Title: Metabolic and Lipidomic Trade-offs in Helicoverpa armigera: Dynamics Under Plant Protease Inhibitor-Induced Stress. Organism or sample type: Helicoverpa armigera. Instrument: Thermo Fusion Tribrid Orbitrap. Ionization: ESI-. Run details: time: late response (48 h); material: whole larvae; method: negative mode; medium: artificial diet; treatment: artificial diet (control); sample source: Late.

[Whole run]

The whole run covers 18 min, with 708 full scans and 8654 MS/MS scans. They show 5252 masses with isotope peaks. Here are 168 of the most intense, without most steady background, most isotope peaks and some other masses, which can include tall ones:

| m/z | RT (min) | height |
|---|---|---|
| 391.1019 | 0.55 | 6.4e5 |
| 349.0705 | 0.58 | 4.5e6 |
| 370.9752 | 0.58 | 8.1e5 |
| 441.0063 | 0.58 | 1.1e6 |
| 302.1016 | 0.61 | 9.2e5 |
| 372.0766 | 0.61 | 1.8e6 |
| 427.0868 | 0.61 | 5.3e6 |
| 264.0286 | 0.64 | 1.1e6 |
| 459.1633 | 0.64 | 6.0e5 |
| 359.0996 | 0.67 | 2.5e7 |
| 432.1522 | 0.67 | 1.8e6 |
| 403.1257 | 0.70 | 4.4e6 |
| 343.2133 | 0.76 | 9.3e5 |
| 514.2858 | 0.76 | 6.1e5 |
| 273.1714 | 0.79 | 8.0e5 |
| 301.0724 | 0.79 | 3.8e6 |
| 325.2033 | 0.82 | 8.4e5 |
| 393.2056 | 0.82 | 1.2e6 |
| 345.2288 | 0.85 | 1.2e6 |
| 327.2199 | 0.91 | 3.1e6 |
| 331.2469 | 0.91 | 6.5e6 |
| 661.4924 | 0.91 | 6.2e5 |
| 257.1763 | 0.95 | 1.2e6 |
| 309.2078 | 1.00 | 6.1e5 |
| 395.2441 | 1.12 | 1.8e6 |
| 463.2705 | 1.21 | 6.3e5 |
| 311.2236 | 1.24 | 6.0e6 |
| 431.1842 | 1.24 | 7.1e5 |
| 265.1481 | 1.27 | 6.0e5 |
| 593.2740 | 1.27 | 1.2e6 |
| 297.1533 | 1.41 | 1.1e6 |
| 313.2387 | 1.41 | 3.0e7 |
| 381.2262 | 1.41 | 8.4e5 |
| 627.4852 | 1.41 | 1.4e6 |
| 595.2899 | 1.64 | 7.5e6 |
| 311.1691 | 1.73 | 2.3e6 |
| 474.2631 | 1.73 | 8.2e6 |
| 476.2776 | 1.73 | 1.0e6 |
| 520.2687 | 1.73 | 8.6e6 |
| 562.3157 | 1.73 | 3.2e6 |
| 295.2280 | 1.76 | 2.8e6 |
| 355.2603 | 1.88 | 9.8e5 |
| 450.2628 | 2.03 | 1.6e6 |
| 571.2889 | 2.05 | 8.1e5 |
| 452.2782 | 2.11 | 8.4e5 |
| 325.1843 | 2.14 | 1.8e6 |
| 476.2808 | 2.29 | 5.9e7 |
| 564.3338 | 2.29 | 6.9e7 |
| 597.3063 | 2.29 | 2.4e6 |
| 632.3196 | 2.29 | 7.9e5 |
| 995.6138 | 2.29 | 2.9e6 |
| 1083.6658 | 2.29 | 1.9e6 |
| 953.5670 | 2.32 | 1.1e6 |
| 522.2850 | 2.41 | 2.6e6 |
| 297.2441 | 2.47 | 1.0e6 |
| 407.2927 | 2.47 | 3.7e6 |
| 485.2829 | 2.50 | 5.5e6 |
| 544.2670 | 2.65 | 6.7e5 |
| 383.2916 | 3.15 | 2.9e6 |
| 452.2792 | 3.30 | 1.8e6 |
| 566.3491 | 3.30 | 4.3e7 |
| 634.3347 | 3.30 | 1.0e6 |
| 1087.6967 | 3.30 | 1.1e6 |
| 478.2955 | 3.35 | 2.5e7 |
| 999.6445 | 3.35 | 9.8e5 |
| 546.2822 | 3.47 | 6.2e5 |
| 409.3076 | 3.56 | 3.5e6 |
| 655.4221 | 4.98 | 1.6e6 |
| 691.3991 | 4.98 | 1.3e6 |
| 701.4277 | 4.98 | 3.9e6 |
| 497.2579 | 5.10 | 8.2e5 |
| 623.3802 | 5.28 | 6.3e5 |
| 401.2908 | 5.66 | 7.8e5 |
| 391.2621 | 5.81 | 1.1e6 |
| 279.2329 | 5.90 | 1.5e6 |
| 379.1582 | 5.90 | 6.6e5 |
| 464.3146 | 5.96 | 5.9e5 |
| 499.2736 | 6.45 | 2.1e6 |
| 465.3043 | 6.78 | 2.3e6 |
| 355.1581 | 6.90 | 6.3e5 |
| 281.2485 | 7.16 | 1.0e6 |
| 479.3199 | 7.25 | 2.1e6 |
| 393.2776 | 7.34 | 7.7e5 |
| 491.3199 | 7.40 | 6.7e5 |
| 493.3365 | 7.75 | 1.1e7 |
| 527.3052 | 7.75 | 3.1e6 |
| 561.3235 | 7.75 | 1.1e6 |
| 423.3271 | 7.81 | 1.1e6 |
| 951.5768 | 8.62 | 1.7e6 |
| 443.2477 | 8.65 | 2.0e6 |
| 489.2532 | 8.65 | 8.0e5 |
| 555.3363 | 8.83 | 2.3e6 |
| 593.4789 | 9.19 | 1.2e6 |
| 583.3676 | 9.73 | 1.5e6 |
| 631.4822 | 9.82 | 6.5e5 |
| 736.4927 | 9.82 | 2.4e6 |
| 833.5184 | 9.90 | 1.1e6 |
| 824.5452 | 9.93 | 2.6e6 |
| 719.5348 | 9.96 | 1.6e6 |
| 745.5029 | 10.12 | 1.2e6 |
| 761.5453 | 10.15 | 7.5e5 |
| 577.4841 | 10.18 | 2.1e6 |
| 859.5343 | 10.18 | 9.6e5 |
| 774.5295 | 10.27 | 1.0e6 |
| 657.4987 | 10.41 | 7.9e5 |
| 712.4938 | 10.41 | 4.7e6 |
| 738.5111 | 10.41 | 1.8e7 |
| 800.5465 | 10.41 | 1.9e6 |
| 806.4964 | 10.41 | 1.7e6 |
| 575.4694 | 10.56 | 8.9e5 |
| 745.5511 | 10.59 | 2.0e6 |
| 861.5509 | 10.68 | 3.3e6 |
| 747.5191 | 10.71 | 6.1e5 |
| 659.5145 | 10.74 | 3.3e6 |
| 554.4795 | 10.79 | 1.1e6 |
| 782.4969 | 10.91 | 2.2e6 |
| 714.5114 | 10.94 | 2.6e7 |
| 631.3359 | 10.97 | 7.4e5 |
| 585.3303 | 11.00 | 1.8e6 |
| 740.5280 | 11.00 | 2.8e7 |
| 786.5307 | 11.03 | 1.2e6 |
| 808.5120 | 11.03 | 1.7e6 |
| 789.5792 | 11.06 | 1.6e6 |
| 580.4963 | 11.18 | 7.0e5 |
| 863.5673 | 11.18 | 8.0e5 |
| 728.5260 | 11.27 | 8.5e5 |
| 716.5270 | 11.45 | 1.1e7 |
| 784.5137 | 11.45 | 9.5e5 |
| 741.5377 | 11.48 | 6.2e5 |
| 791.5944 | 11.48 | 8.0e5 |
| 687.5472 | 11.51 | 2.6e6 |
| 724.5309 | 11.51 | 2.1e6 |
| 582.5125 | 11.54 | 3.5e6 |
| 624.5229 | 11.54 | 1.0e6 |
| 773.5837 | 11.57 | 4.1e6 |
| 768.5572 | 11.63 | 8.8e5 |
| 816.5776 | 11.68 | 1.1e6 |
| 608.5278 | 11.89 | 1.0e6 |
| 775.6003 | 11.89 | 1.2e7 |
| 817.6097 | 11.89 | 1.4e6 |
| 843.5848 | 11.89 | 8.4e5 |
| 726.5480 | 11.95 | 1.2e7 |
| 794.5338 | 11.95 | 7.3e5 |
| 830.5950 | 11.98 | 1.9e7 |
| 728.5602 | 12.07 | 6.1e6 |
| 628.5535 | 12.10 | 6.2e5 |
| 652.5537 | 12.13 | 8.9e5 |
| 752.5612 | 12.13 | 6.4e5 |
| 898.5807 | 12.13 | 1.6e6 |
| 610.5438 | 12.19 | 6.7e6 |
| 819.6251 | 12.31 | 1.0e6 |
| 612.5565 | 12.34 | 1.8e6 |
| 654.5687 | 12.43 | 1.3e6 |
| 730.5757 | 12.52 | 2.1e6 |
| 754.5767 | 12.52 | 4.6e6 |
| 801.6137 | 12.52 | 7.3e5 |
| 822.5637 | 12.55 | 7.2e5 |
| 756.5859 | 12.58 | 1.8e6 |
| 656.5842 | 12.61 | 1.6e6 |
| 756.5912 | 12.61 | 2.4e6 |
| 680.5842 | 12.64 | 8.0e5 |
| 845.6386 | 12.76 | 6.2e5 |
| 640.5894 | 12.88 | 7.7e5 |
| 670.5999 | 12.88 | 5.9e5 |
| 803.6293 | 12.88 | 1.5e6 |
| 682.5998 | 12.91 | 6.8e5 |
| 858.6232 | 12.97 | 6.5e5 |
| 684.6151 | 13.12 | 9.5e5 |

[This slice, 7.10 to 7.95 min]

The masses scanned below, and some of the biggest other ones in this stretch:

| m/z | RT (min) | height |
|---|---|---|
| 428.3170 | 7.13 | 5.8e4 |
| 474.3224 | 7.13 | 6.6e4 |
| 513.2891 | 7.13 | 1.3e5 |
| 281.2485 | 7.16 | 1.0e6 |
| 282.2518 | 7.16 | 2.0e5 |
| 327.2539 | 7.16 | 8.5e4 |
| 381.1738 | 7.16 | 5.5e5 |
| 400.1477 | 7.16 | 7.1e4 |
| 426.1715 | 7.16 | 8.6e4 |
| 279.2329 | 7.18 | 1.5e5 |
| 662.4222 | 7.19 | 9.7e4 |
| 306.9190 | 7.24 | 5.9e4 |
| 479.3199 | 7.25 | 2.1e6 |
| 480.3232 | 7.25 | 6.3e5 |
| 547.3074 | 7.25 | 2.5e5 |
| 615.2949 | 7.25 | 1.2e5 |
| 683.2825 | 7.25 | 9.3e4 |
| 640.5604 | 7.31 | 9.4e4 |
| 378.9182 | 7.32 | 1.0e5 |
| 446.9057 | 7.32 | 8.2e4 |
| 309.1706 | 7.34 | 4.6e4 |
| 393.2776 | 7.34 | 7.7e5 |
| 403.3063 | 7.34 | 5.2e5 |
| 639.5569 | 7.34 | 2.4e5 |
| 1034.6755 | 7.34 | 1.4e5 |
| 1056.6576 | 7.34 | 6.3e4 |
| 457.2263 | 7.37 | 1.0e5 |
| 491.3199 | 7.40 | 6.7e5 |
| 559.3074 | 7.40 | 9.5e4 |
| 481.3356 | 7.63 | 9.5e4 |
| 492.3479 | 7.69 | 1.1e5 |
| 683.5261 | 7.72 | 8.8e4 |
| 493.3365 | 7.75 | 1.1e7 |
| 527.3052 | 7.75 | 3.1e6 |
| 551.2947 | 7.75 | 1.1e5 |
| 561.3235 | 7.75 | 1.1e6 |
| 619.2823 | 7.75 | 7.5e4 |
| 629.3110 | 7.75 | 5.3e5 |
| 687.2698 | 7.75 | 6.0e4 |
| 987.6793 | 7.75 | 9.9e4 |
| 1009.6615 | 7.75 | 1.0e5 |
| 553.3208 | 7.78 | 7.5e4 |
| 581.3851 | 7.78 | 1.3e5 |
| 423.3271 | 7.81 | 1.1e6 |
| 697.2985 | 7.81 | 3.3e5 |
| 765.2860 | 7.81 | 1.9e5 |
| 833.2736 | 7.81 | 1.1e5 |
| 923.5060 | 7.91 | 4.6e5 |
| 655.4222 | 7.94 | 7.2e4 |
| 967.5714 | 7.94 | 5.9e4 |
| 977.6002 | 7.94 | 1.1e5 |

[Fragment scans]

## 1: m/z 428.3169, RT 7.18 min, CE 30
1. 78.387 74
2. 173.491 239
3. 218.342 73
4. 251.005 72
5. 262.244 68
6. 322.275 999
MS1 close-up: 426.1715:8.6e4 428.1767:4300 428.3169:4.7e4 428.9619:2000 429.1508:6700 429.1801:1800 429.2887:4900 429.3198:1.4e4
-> Best ion formula, uncertain: C27H42NO3-.
Fragment ions: 322.275 = C20H36NO2-

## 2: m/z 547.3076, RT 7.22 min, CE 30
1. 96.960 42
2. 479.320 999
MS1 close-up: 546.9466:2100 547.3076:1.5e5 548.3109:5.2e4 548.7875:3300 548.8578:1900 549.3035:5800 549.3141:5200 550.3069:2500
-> Likely formula C28H48O4S ([M-H+HCOONa]-, ion C29H48NaO6S-). Class: Steroids and steroid derivatives. Another ion of the same compound would help confirm this.
Fragment ions: 96.960 = HO4S-

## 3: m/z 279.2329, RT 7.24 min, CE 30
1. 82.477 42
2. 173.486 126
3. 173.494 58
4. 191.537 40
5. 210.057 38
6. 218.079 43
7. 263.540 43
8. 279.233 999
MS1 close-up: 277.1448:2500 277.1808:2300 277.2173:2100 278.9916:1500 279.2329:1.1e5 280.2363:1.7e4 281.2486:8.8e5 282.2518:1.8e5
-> The ion is C18H31O2-. This scan alone may not settle the call.

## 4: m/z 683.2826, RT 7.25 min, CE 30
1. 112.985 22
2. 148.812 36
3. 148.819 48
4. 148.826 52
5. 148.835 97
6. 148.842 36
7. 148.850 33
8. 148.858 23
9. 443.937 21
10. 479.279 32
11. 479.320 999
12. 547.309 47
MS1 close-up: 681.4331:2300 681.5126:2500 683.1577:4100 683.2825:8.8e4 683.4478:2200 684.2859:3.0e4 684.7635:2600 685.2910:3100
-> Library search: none. Ranked ion formulas (unconfirmed): C35H43N2O12- 0.10.

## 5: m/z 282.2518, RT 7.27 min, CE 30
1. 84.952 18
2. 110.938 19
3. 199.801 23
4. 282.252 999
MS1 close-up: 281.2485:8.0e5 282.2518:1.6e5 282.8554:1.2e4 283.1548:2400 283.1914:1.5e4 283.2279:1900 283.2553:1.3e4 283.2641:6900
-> Best ion formula, uncertain: C18H33O2-. The selected precursor is its M+1 isotope peak.

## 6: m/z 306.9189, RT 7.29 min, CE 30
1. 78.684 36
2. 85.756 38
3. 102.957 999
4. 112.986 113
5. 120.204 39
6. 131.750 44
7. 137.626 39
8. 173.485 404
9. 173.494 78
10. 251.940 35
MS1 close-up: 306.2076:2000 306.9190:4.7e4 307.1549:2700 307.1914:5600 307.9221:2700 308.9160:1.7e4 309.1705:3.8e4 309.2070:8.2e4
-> Probably not a sample metabolite as such: salt cluster ion, C4H4O8ClNa4-. This scan alone may not settle the call.

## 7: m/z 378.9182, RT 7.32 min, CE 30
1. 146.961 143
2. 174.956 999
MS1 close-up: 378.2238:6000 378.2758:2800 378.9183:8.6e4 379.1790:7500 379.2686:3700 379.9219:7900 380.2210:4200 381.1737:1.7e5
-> Reads as inorganic or metal-containing ion.

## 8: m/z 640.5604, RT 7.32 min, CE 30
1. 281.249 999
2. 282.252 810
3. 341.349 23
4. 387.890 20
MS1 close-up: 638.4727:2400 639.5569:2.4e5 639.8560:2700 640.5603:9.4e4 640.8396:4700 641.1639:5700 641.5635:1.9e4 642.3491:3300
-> Best ion formula, uncertain: C39H75O6-.

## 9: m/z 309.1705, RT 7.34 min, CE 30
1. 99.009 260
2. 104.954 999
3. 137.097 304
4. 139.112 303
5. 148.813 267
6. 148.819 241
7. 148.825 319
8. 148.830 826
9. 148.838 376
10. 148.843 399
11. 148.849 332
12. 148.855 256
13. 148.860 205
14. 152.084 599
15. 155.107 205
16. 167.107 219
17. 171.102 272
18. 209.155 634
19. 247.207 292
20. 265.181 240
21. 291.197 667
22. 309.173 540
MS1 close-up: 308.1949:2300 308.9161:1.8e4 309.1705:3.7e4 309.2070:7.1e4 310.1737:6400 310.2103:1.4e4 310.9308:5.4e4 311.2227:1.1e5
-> Best ion formula, uncertain: C17H25O5-. The call may need more than this one scan. Some main peaks are unassigned, so the spectrum may be mixed. The spectrum may be mixed.

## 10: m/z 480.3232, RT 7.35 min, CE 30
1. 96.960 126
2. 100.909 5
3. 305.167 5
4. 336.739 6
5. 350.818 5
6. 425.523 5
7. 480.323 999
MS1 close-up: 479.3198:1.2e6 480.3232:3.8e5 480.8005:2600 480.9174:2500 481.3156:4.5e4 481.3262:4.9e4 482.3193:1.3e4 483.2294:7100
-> Best ion formula, uncertain: C28H47O4S-. The selected precursor is its M+1 isotope peak.

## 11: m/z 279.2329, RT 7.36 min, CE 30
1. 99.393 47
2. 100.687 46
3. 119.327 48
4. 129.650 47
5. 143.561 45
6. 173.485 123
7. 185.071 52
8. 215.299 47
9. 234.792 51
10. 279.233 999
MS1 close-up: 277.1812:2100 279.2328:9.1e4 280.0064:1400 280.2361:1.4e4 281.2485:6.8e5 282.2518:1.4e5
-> Best ion formula, uncertain: C18H31O2-. This scan alone may not settle the call.

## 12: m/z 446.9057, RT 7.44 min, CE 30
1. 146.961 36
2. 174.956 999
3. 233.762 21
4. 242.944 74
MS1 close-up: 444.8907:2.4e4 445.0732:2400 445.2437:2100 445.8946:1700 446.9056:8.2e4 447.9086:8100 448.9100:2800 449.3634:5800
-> Reads as inorganic or metal-containing ion. This scan alone may not settle the call.

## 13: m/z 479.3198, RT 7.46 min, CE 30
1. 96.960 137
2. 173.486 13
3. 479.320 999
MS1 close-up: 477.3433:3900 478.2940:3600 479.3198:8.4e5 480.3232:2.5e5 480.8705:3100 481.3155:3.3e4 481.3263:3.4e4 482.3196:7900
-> This mass peaks at the same time as that of scan 2, and the two masses fit one molecule, C28H48O4S, as [M-H+HCOONa]- there and [M-H]- here. Likely CC(C)C(C)CCC(C)C1CCC2C3CC=C4CC(OS(=O)(=O)O)CCC4(C)C3CCC12C or a close isomer (C28H48O4S, [M-H]-). This scan alone may not settle the call.
Fragment ions: 96.960 = HO4S-; 479.320 = C28H47O4S- precursor
Ranked candidates for C28H48O4S [M-H]-: CC(C)C(C)CCC(C)C1CCC2C3CC=C4CC(OS(=O)(=O)O)CCC4(C)C3CCC12C 0.22; CC1CCC2(C)C(=CCC3C2CCC2(C)C(C(C)CCC(OS(=O)(=O)O)C(C)C)CCC32)C1 0.04; C=C(CCC(C)C1CCC2C3CCC4CC(OS(=O)(=O)O)CCC4(C)C3CCC12C)C(C)C 0.04; something else 0.70

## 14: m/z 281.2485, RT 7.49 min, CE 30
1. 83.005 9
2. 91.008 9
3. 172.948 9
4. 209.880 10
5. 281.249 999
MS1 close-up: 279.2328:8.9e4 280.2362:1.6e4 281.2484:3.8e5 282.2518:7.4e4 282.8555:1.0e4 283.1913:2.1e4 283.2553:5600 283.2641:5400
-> Best ion formula, uncertain: C18H33O2-. Possibly formed in the source.

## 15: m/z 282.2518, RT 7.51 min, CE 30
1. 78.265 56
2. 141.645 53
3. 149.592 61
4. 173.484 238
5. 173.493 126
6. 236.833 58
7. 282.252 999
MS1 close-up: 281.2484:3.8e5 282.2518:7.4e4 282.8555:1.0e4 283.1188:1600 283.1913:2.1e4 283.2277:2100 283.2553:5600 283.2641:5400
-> Best ion formula, uncertain: C18H33O2-. The selected precursor is its M+1 isotope peak.

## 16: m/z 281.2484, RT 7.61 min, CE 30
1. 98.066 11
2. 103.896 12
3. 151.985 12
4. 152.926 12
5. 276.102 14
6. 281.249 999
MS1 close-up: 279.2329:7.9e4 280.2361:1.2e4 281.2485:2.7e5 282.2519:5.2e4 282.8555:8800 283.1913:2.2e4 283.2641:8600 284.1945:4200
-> Best ion formula, uncertain: C18H33O2-.

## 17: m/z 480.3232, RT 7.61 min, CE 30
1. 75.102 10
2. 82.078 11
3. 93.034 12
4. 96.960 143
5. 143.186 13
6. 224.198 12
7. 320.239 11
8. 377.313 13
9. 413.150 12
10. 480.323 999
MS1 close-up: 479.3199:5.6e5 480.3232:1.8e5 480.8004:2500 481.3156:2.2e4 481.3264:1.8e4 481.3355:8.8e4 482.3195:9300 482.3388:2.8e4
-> [M-H]- of C28H48O4S; a weak lead is CC(C)C(C)CCC(C)C1CCC2C3CC=C4CC(OS(=O)(=O)O)CCC4(C)C3CCC12C or something close to it. The selected precursor is its M+1 isotope peak.

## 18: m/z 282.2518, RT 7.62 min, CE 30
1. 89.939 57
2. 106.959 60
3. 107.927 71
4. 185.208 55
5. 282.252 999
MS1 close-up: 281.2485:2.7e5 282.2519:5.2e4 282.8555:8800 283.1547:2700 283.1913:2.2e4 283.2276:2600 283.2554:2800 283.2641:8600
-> Best ion formula, uncertain: C18H33O2-. The selected precursor is its M+1 isotope peak.

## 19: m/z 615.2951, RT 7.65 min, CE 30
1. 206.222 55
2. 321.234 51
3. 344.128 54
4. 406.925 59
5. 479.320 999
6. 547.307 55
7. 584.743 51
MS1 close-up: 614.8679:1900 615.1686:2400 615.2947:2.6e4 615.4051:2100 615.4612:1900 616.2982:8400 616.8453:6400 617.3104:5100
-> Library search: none. Ranked ion formulas (unconfirmed): C30H48O11P- 0.37.

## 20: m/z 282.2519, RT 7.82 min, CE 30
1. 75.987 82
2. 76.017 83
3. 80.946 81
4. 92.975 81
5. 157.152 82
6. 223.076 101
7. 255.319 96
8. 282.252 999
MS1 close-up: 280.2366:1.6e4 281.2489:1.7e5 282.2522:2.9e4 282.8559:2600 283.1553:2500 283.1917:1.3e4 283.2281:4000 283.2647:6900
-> Best ion formula, uncertain: C18H33O2-. The selected precursor is its M+1 isotope peak.

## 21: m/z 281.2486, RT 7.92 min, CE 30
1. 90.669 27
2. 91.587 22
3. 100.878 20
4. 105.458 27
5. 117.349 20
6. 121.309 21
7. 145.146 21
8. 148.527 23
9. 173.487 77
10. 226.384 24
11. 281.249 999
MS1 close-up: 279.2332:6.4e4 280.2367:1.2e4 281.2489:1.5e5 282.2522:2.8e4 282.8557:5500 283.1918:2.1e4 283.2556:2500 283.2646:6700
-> Best ion formula, uncertain: C18H33O2-. This scan alone may not settle the call.

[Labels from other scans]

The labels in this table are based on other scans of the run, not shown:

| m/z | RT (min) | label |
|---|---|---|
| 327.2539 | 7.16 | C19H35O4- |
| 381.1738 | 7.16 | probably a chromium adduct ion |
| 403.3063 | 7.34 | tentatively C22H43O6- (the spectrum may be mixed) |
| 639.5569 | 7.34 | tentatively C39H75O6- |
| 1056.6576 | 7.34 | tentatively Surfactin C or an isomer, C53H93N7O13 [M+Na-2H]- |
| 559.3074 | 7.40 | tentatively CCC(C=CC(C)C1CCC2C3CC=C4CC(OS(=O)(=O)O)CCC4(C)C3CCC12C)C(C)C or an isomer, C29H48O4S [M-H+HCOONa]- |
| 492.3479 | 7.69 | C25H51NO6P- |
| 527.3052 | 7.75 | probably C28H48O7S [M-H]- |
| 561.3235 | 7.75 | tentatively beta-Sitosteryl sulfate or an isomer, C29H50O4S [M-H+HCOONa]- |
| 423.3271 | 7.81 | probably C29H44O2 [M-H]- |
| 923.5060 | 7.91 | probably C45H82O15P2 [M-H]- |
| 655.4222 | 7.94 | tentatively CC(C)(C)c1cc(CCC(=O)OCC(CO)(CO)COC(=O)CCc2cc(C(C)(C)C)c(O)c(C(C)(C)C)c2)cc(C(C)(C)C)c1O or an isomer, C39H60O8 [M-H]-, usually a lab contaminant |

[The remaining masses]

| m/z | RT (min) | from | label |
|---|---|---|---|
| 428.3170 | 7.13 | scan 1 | tentatively C27H42NO3- |
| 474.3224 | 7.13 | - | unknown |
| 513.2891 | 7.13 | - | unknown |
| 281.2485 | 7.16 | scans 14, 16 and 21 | tentatively C18H33O2- |
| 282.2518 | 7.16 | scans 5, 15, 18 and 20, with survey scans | probably an isotope peak of 281.2485 |
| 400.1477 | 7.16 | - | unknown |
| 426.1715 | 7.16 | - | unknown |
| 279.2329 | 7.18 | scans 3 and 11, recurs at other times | probably C18H31O2- (perhaps background, or a peak's tail) |
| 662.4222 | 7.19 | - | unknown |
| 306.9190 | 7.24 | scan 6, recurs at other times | probably a salt cluster ion (perhaps background, or a peak's tail) |
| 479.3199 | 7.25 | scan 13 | likely CC(C)C(C)CCC(C)C1CCC2C3CC=C4CC(OS(=O)(=O)O)CCC4(C)C3CCC12C or an isomer, C28H48O4S [M-H]- |
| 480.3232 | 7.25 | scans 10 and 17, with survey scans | probably an isotope peak of 479.3199 |
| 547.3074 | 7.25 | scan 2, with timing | probably [M-H+HCOONa]- of the molecule that gives 479.3199 (C28H48O4S) |
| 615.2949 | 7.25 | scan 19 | unknown |
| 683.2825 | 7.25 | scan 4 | unknown |
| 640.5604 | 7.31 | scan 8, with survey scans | probably an isotope peak of 639.5569 |
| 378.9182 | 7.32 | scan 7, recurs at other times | probably an inorganic or metal-containing ion (perhaps background, or a peak's tail) |
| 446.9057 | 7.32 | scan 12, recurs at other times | probably an inorganic or metal-containing ion (perhaps background, or a peak's tail) |
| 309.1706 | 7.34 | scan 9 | tentatively C17H25O5- (the spectrum may be mixed) |
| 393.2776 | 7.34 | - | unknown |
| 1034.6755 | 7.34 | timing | probably [M-H]- of the molecule that gives 1056.6576 (tentatively Surfactin C or an isomer) |
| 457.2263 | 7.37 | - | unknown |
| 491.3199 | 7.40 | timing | probably [M-H]- of the molecule that gives 559.3074 (C29H48O4S) |
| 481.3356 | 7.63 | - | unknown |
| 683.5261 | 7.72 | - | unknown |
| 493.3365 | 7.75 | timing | probably [M-H]- of the molecule that gives 561.3235 (tentatively beta-Sitosteryl sulfate or an isomer) |
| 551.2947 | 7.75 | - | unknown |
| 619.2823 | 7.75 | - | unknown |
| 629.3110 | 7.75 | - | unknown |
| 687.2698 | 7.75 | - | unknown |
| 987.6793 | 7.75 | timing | probably [2M-H]- of the molecule that gives 561.3235 (tentatively beta-Sitosteryl sulfate or an isomer) |
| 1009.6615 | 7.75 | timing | probably [2M+Na-2H]- of the molecule that gives 561.3235 (tentatively beta-Sitosteryl sulfate or an isomer) |
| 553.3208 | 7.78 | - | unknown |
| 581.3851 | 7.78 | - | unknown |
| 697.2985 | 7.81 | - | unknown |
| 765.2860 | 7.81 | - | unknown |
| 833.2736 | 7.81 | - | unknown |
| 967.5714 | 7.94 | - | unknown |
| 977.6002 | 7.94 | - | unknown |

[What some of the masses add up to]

- At 7.25 min, 2 masses probably come from one molecule, likely CC(C)C(C)CCC(C)C1CCC2C3CC=C4CC(OS(=O)(=O)O)CCC4(C)C3CCC12C or an isomer (C28H48O4S): 479.3199 [M-H]- and 547.3074 [M-H+HCOONa]-.
- At 7.34 min, 2 masses probably come from one molecule, tentatively Surfactin C or an isomer (C53H93N7O13): 1056.6576 [M+Na-2H]- and 1034.6755 [M-H]-.
- At 7.40 min, 2 masses probably come from one molecule, tentatively CCC(C=CC(C)C1CCC2C3CC=C4CC(OS(=O)(=O)O)CCC4(C)C3CCC12C)C(C)C or an isomer (C29H48O4S): 559.3074 [M-H+HCOONa]- and 491.3199 [M-H]-.
- At 7.75 min, 4 masses probably come from one molecule, tentatively beta-Sitosteryl sulfate or an isomer (C29H50O4S): 561.3235 [M-H+HCOONa]-, 493.3365 [M-H]-, 987.6793 [2M-H]- and 1009.6615 [2M+Na-2H]-.